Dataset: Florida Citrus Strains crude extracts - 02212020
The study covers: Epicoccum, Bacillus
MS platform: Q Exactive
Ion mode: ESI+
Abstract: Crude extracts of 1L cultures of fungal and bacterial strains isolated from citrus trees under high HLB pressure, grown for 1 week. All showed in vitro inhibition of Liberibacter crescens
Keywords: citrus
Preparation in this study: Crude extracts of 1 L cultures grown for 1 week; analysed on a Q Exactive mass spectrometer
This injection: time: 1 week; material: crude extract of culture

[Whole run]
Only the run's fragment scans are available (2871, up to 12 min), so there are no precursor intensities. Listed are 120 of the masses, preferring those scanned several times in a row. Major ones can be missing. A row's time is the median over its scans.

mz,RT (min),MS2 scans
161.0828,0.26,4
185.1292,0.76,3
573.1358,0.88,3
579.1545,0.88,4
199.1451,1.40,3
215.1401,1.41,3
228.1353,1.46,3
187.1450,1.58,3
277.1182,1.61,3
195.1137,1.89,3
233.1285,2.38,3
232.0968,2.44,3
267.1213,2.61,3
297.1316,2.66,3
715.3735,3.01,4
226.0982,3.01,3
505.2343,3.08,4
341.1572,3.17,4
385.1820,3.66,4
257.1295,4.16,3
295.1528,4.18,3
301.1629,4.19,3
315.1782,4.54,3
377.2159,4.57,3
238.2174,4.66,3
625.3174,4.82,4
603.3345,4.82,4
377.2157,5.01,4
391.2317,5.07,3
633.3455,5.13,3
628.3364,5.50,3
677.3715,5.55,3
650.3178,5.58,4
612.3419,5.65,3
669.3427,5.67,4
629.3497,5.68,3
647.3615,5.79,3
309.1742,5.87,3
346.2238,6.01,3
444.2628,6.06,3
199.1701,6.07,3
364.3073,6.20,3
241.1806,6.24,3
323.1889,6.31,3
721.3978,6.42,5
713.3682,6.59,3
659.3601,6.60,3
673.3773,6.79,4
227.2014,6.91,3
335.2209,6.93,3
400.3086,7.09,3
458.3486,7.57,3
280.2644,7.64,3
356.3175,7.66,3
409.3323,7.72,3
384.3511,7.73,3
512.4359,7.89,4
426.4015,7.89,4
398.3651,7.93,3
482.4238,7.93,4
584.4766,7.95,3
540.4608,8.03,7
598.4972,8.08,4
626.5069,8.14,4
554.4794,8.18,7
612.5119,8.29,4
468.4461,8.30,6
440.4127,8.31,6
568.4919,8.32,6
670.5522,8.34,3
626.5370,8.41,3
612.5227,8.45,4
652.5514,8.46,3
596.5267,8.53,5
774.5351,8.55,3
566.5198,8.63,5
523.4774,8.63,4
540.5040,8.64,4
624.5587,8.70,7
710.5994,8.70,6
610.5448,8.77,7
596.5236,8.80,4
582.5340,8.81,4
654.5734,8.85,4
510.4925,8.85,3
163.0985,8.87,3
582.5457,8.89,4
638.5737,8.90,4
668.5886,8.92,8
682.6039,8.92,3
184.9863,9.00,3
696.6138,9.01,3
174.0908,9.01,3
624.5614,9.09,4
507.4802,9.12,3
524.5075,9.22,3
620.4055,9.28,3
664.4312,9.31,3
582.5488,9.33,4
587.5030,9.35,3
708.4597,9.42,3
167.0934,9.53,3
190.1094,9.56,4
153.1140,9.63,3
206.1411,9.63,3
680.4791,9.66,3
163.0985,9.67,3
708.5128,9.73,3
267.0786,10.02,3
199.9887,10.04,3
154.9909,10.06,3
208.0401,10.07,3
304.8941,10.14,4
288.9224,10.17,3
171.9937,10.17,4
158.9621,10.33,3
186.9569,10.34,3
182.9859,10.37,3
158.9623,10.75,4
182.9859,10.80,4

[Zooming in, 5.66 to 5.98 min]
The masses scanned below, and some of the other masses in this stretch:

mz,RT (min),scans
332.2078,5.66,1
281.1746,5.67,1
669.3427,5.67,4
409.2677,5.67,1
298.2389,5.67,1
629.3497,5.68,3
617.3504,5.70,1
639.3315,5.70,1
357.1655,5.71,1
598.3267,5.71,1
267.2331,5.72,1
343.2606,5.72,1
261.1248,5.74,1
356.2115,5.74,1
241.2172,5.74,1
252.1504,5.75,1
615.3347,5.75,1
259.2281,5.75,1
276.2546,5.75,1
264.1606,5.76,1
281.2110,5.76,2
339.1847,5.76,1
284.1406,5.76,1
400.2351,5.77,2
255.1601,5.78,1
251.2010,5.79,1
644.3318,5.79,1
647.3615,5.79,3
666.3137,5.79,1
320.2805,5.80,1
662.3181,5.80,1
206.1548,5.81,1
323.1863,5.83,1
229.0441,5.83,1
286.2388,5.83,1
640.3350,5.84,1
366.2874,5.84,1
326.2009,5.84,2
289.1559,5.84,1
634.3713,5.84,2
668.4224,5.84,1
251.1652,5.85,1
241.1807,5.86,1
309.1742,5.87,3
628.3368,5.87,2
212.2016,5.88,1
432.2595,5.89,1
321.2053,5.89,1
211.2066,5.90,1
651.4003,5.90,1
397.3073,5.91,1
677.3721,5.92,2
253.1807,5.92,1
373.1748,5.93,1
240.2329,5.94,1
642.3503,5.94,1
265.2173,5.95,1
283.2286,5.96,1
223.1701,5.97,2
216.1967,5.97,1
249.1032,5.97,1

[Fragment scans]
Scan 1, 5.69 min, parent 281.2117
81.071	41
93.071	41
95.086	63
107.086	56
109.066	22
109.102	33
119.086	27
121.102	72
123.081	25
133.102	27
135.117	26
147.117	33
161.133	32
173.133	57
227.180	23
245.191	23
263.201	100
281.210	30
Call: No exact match. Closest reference: FA 18:2;O3 ([M+H-2H2O]+ 293.2111), shifted by -12.0000 (-C). That gives C17H29O3+. The scaffold is a hypothesis.
Peak assignments:
- 81.071 = C6H9+
- 93.071 = C7H9+
- 95.086 = C7H11+
- 107.086 = C8H11+
- 109.066 = C7H9O+
- 109.102 = C8H13+
- 119.086 = C9H11+
- 121.102 = C9H13+
- 123.081 = C8H11O+
- 133.102 = C10H13+
- 135.117 = C10H15+
- 147.117 = C11H15+
- 161.133 = C12H17+
- 227.180 = C17H23+ loss of 3 H2O
- 245.191 = C17H25O+ loss of 2 H2O
- 263.201 = C17H27O2+ loss of H2O
- 281.210 = precursor

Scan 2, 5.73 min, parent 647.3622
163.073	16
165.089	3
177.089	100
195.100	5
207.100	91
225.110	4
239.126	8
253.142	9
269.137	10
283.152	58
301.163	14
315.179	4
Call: Ion formula probably C24H47N12O9+. (p = 0.54).
Peak assignments:
- 163.073 = C6H7N6+
- 177.089 = C7H9N6+
- 195.100 = C7H11N6O+
- 207.100 = C8H11N6O+
- 239.126 = C9H15N6O2+
Possible structures for C24H46N12O9 [M+H]+ (probability):
- 0.33 COCN(COC)c1nc(NCOCNc2nc(N(COC)COC)nc(N(COC)COC)n2)nc(N(COC)COC)n1
- 0.67 none of these

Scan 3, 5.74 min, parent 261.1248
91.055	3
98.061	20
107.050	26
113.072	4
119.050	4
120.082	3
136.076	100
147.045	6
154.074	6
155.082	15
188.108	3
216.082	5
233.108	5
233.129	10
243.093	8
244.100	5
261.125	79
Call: Tentative: cyclo(tyrosyl-prolyl) (C14H16N2O3, [M+H]+), C1CCC2C(=O)NC(Cc3ccc(O)cc3)C(=O)N12, or a close isomer. Compound class: Carboxylic acids and derivatives.
Peak assignments:
- 98.061 = C5H8NO+
- 107.050 = C7H7O+
- 113.072 = C5H9N2O+
- 119.050 = C8H7O+
- 136.076 = C8H10NO+
- 147.045 = C9H7O2+
- 155.082 = C7H11N2O2+
- 188.108 = C12H14NO+ loss of C2H3NO2
- 233.129 = C13H17N2O2+ loss of CO
- 261.125 = precursor

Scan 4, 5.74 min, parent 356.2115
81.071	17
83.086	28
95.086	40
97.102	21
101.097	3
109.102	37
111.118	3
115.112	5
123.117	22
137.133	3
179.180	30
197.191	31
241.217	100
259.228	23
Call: Low-mass fragments fit 123.117 C9H15+, 109.102 C8H13+, 97.102 C7H13+, 95.086 C7H11+, 83.086 C6H11+, 81.071 C6H9+.

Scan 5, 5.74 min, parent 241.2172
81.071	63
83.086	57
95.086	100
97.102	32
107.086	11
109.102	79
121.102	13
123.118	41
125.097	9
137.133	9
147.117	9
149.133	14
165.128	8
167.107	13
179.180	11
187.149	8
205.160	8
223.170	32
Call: Ion C15H29O2+, likely [M+H]+ of C15H28O2; structure open. (p = 0.85).
Peak assignments:
- 81.071 = C6H9+
- 83.086 = C6H11+
- 95.086 = C7H11+
- 97.102 = C7H13+
- 107.086 = C8H11+
- 109.102 = C8H13+
- 121.102 = C9H13+
- 123.118 = C9H15+
- 125.097 = C8H13O+
- 137.133 = C10H17+
- 179.180 = C13H23+ loss of C2H6O2

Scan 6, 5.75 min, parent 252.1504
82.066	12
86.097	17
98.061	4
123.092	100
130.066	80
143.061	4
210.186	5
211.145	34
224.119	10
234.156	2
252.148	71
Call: Losses from the precursor: C2H4 to 224.119. Low-mass fragments fit 130.066 C9H8N+, 86.097 C5H12N+, 82.066 C5H8N+. Commonly read as 130.066 (indole methylene), 86.097 (leucine or isoleucine immonium), though other structures fit.

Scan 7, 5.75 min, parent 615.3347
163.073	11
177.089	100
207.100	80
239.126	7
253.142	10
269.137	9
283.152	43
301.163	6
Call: No confident match or formula.

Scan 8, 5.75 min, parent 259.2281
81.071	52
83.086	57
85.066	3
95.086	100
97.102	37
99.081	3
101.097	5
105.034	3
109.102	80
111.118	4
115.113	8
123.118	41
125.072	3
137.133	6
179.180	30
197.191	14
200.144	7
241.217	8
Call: Ion formula C15H31O3+; adduct and structure open. (p = 0.98).
Peak assignments:
- 81.071 = C6H9+
- 83.086 = C6H11+
- 95.086 = C7H11+
- 97.102 = C7H13+
- 101.097 = C6H13O+
- 109.102 = C8H13+
- 115.113 = C7H15O+
- 123.118 = C9H15+
- 137.133 = C10H17+
- 179.180 = C13H23+
- 197.191 = C13H25O+ loss of C2H6O2
- 241.217 = C15H29O2+ loss of H2O

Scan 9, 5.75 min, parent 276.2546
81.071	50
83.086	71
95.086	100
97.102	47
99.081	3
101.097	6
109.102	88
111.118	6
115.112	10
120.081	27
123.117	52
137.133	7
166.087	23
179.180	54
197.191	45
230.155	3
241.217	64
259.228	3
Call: Ion formula probably C15H34NO3+. (p = 0.81).
Peak assignments:
- 81.071 = C6H9+
- 83.086 = C6H11+
- 95.086 = C7H11+
- 97.102 = C7H13+
- 101.097 = C6H13O+
- 109.102 = C8H13+
- 111.118 = C8H15+
- 115.112 = C7H15O+
- 123.117 = C9H15+
- 137.133 = C10H17+
- 179.180 = C13H23+
- 197.191 = C13H25O+
- 241.217 = C15H29O2+ loss of H2O + NH3

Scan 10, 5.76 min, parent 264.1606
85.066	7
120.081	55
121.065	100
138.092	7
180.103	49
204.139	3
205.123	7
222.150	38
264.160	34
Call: Ion C15H22NO3+, likely [M+H]+ of C15H21NO3; structure open. (p = 0.95). Likely class: Carboxylic acids and derivatives.
Peak assignments:
- 85.066 = C5H9O+
- 120.081 = C8H10N+
- 121.065 = C8H9O+
- 138.092 = C8H12NO+
- 180.103 = C10H14NO2+ loss of C5H8O
- 205.123 = C13H17O2+ loss of C2H5NO
- 222.150 = C13H20NO2+ loss of C2H2O
- 264.160 = precursor

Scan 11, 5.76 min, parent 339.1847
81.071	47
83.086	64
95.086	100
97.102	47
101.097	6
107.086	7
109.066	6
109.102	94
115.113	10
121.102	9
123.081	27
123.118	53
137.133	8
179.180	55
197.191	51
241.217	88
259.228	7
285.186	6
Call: Tentative formulas, best first: C15H31O6S+, score 0.82. If right, neutral C15H30O6S, [M+H]+. Assuming C15H31O6S+: fragment formulas: 259.228 C15H31O3+, 241.217 C15H29O2+, 197.191 C13H25O+, 179.180 C13H23+, 137.133 C10H17+, 123.118 C9H15+, 123.081 C8H11O+, 121.102 C9H13+, 115.113 C7H15O+, 109.102 C8H13+, 109.066 C7H9O+, 107.086 C8H11+, 101.097 C6H13O+, 97.102 C7H13+, 95.086 C7H11+, 83.086 C6H11+, 81.071 C6H9+.

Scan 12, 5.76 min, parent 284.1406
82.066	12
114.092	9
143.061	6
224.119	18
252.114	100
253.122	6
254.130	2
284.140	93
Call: Ion C16H18N3O2+, likely [M+H]+ of C16H17N3O2; structure open. (p = 0.86).
Peak assignments:
- 82.066 = C5H8N+
- 114.092 = C6H12NO+
- 143.061 = C9H7N2+
- 224.119 = C14H14N3+ loss of C2H4O2
- 252.114 = C15H14N3O+ loss of CH4O
- 284.140 = precursor

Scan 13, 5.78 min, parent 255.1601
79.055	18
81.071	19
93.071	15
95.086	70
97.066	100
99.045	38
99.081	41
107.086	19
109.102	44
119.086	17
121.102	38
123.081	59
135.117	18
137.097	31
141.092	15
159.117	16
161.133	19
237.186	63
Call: Ion formula C14H23O4+; adduct and structure open. (p = 0.99).
Peak assignments:
- 79.055 = C6H7+
- 81.071 = C6H9+
- 93.071 = C7H9+
- 95.086 = C7H11+
- 97.066 = C6H9O+
- 99.045 = C5H7O2+
- 99.081 = C6H11O+
- 107.086 = C8H11+
- 109.102 = C8H13+
- 119.086 = C9H11+
- 121.102 = C9H13+
- 123.081 = C8H11O+
- 135.117 = C10H15+
- 137.097 = C9H13O+
- 141.092 = C8H13O2+
- 159.117 = C12H15+
- 161.133 = C12H17+ loss of C2H6O4

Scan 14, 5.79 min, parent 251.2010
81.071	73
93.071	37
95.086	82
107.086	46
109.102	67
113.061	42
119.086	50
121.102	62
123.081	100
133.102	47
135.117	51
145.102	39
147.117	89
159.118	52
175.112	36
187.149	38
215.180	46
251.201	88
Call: Ion formula C16H27O2+; adduct and structure open. (p = 1.00).
Peak assignments:
- 81.071 = C6H9+
- 93.071 = C7H9+
- 95.086 = C7H11+
- 107.086 = C8H11+
- 109.102 = C8H13+
- 113.061 = C6H9O2+
- 119.086 = C9H11+
- 121.102 = C9H13+
- 123.081 = C8H11O+
- 133.102 = C10H13+
- 135.117 = C10H15+
- 147.117 = C11H15+
- 187.149 = C14H19+
- 215.180 = C16H23+ loss of 2 H2O
- 251.201 = precursor

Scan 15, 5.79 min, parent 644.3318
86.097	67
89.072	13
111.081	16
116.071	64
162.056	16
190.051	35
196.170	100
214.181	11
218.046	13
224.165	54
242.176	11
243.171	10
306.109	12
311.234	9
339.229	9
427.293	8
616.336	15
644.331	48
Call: Losses from the precursor: CO to 616.336. Low-mass fragments fit 116.071 C5H10NO2+, 111.081 C7H11O+, 89.072 C3H9N2O+, 86.097 C5H12N+. Commonly read as 86.097 (leucine or isoleucine immonium), though other structures fit. Tentative formulas, best first: C32H46N5O9+, score 0.36.

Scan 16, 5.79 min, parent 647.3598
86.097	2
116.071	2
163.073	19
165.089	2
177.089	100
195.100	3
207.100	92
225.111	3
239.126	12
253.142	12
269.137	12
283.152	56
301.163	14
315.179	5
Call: Ion formula probably C24H47N12O9+. (p = 0.54).
Peak assignments:
- 163.073 = C6H7N6+
- 177.089 = C7H9N6+
- 207.100 = C8H11N6O+
- 239.126 = C9H15N6O2+
Possible structures for C24H46N12O9 [M+H]+ (probability):
- 0.33 COCN(COC)c1nc(NCOCNc2nc(N(COC)COC)nc(N(COC)COC)n2)nc(N(COC)COC)n1
- 0.67 none of these

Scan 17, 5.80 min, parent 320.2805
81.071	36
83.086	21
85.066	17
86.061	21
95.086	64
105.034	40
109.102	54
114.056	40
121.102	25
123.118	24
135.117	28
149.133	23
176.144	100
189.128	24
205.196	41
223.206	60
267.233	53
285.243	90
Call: Ion formula C17H38NO4+; adduct and structure open. (p = 0.99).
Peak assignments:
- 81.071 = C6H9+
- 83.086 = C6H11+
- 85.066 = C5H9O+
- 95.086 = C7H11+
- 109.102 = C8H13+
- 121.102 = C9H13+
- 123.118 = C9H15+
- 135.117 = C10H15+
- 149.133 = C11H17+
- 176.144 = C12H18N+
- 205.196 = C15H25+
- 223.206 = C15H27O+
- 267.233 = C17H31O2+ loss of 2 H2O + NH3
- 285.243 = C17H33O3+ loss of H2O + NH3

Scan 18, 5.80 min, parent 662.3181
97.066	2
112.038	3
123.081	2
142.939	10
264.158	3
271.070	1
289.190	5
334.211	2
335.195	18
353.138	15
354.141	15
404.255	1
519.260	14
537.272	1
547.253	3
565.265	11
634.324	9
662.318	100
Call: Ion formula probably C33H45N5NaO8+. (p = 0.57).
Peak assignments:
- 97.066 = C6H9O+
- 112.038 = C3H7NNaO2+
- 123.081 = C8H11O+
- 264.158 = C13H23NNaO3+
- 271.070 = C12H12N2NaO4+
- 519.260 = C27H36N4NaO5+
- 547.253 = C28H36N4NaO6+
- 565.265 = C28H38N4NaO7+ loss of C5H7NO
- 634.324 = C32H45N5NaO7+ loss of CO
- 662.318 = precursor

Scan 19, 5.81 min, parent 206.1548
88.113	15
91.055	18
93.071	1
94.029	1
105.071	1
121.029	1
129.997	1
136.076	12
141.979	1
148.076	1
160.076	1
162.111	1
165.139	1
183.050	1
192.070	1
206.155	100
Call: Ion formula C13H20NO+; adduct and structure open. (p = 1.00). Likely class: Benzene and substituted derivatives.
Peak assignments:
- 88.113 = C5H14N+
- 91.055 = C7H7+
- 93.071 = C7H9+
- 105.071 = C8H9+
- 136.076 = C8H10NO+ loss of C5H10
- 206.155 = precursor

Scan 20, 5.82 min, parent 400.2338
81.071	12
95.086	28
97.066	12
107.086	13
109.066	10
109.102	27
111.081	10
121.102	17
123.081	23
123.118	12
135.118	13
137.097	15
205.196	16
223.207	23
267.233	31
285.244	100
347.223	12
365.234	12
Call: Tentative formulas, best first: C20H34NO7+, score 0.79. If right, neutral C20H30O7, [M+NH4]+. Assuming C20H34NO7+: assigned ions: 285.244 C17H33O3+, 267.233 C17H31O2+, 223.207 C15H27O+, 205.196 C15H25+, 137.097 C9H13O+, 135.118 C10H15+, 123.118 C9H15+, 123.081 C8H11O+, 121.102 C9H13+, 111.081 C7H11O+, 109.102 C8H13+, 109.066 C7H9O+, 107.086 C8H11+, 97.066 C6H9O+, 95.086 C7H11+, 81.071 C6H9+.

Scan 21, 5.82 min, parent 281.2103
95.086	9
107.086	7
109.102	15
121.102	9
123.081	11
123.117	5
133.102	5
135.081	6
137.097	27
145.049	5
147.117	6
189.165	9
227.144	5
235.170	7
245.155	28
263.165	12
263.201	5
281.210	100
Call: Ion C15H30NaO3+, likely [M+Na]+ of C15H30O3; structure open. Another ion of the same compound would help confirm this. (p = 0.73).
Peak assignments:
- 95.086 = C7H11+
- 107.086 = C8H11+
- 109.102 = C8H13+
- 121.102 = C9H13+
- 123.081 = C8H11O+
- 123.117 = C9H15+
- 133.102 = C10H13+
- 137.097 = C9H13O+
- 147.117 = C11H15+
- 189.165 = C14H21+
- 281.210 = precursor

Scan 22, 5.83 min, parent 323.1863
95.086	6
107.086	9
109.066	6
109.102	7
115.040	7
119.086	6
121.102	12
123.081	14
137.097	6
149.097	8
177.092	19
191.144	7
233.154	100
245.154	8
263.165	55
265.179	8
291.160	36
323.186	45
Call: Ion formula C18H27O5+; adduct and structure open. (p = 0.95).
Peak assignments:
- 95.086 = C7H11+
- 107.086 = C8H11+
- 109.066 = C7H9O+
- 109.102 = C8H13+
- 115.040 = C5H7O3+
- 119.086 = C9H11+
- 121.102 = C9H13+
- 123.081 = C8H11O+
- 137.097 = C9H13O+
- 149.097 = C10H13O+
- 177.092 = C11H13O2+
- 191.144 = C13H19O+
- 233.154 = C15H21O2+ loss of C3H6O3
- 245.154 = C16H21O2+ loss of C2H6O3
- 263.165 = C16H23O3+ loss of C2H4O2
- 291.160 = C17H23O4+ loss of CH4O
- 323.186 = precursor

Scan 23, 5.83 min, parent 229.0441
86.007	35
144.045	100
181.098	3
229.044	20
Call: Ion C12H9N2OS+, likely [M+H]+ of C12H8N2OS; structure open. (p = 0.99). Likely class: Indoles and derivatives.
Peak assignments:
- 86.007 = C3H4NS+
- 144.045 = C9H6NO+ loss of C3H3NS
- 229.044 = precursor

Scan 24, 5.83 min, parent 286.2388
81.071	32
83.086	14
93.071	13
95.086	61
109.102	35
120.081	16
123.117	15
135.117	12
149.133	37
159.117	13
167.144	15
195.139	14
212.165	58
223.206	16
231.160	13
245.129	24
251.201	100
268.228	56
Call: Ion formula C16H32NO3+; adduct and structure open. (p = 0.98).
Peak assignments:
- 81.071 = C6H9+
- 83.086 = C6H11+
- 93.071 = C7H9+
- 95.086 = C7H11+
- 109.102 = C8H13+
- 120.081 = C8H10N+
- 123.117 = C9H15+
- 135.117 = C10H15+
- 149.133 = C11H17+
- 167.144 = C11H19O+
- 212.165 = C12H22NO2+ loss of C4H10O
- 223.206 = C15H27O+ loss of CH5NO2
- 251.201 = C16H27O2+ loss of H2O + NH3
- 268.228 = C16H30NO2+ loss of H2O
Possible structures for C16H31NO3 [M+H]+ (probability):
- 0.12 CC(C)CNC(=O)CCCCCCCCCCC(=O)O (in silico)
- 0.04 CCCCNC(=O)CCCCCCCCCCC(=O)O (in silico)
- 0.84 none of these

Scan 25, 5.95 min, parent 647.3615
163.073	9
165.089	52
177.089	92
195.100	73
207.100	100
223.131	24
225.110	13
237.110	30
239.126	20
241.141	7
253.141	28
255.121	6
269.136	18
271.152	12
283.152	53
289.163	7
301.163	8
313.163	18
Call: Ion formula probably C24H47N12O9+. (p = 0.54).
Peak assignments:
- 163.073 = C6H7N6+
- 165.089 = C6H9N6+
- 177.089 = C7H9N6+
- 195.100 = C7H11N6O+
- 207.100 = C8H11N6O+
- 289.163 = C10H21N6O4+
Possible structures for C24H46N12O9 [M+H]+ (probability):
- 0.33 COCN(COC)c1nc(NCOCNc2nc(N(COC)COC)nc(N(COC)COC)n2)nc(N(COC)COC)n1
- 0.67 none of these

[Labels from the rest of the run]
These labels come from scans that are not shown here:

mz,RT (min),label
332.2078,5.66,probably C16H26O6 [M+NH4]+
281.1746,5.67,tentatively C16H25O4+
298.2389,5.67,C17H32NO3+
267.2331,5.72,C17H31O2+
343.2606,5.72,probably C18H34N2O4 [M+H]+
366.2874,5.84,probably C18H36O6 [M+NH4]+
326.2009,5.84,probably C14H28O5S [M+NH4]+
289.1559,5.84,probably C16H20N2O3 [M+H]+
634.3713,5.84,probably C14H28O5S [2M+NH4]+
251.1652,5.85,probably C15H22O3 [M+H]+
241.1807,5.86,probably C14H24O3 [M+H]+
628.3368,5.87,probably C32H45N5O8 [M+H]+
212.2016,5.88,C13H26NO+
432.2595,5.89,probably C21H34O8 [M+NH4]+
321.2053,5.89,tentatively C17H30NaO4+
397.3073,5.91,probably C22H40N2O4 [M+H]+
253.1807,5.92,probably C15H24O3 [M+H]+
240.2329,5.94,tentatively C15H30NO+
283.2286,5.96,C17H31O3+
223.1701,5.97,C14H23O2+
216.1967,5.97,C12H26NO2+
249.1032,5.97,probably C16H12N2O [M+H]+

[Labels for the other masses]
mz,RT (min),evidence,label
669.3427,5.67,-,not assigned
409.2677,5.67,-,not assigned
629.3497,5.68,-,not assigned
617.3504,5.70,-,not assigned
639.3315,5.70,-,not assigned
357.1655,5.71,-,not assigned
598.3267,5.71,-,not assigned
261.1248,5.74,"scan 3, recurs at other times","tentatively cyclo(tyrosyl-prolyl) or an isomer, C14H16N2O3 [M+H]+ (perhaps background, or a peak's tail)"
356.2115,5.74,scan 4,not assigned
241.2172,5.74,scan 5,probably C15H28O2 [M+H]+
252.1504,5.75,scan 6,not assigned
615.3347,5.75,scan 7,not assigned
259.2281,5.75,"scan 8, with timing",probably [M+H]+ of the molecule that gives 281.2110 (C15H30O3)
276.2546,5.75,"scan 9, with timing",probably [M+NH4]+ of the molecule that gives 281.2110 (C15H30O3)
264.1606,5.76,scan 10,probably C15H21NO3 [M+H]+
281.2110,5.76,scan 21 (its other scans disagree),probably C15H30O3 [M+Na]+
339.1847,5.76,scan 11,not assigned
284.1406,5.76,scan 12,probably C16H17N3O2 [M+H]+
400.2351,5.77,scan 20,not assigned
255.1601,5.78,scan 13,C14H23O4+
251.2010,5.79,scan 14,C16H27O2+
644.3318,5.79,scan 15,not assigned
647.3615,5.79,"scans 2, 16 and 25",tentatively C24H47N12O9+
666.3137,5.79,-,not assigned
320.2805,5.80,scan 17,C17H38NO4+
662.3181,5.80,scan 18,tentatively C33H45N5NaO8+
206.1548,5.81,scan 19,C13H20NO+
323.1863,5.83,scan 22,C18H27O5+
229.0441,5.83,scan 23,probably C12H8N2OS [M+H]+
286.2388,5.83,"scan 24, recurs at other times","C16H32NO3+ (perhaps background, or a peak's tail)"
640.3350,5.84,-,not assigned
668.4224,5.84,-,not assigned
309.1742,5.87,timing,probably [M+H]+ of the molecule that gives 326.2009 (C14H28O5S)
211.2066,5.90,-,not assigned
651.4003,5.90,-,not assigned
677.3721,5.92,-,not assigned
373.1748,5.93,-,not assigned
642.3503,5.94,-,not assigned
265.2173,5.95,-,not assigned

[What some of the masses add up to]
- At 5.76 min, 3 masses probably come from one molecule, C15H30O3: 281.2110 [M+Na]+, 259.2281 [M+H]+ and 276.2546 [M+NH4]+.
- At 5.84 min, 2 masses probably come from one molecule, C14H28O5S: 326.2009 [M+NH4]+ and 309.1742 [M+H]+.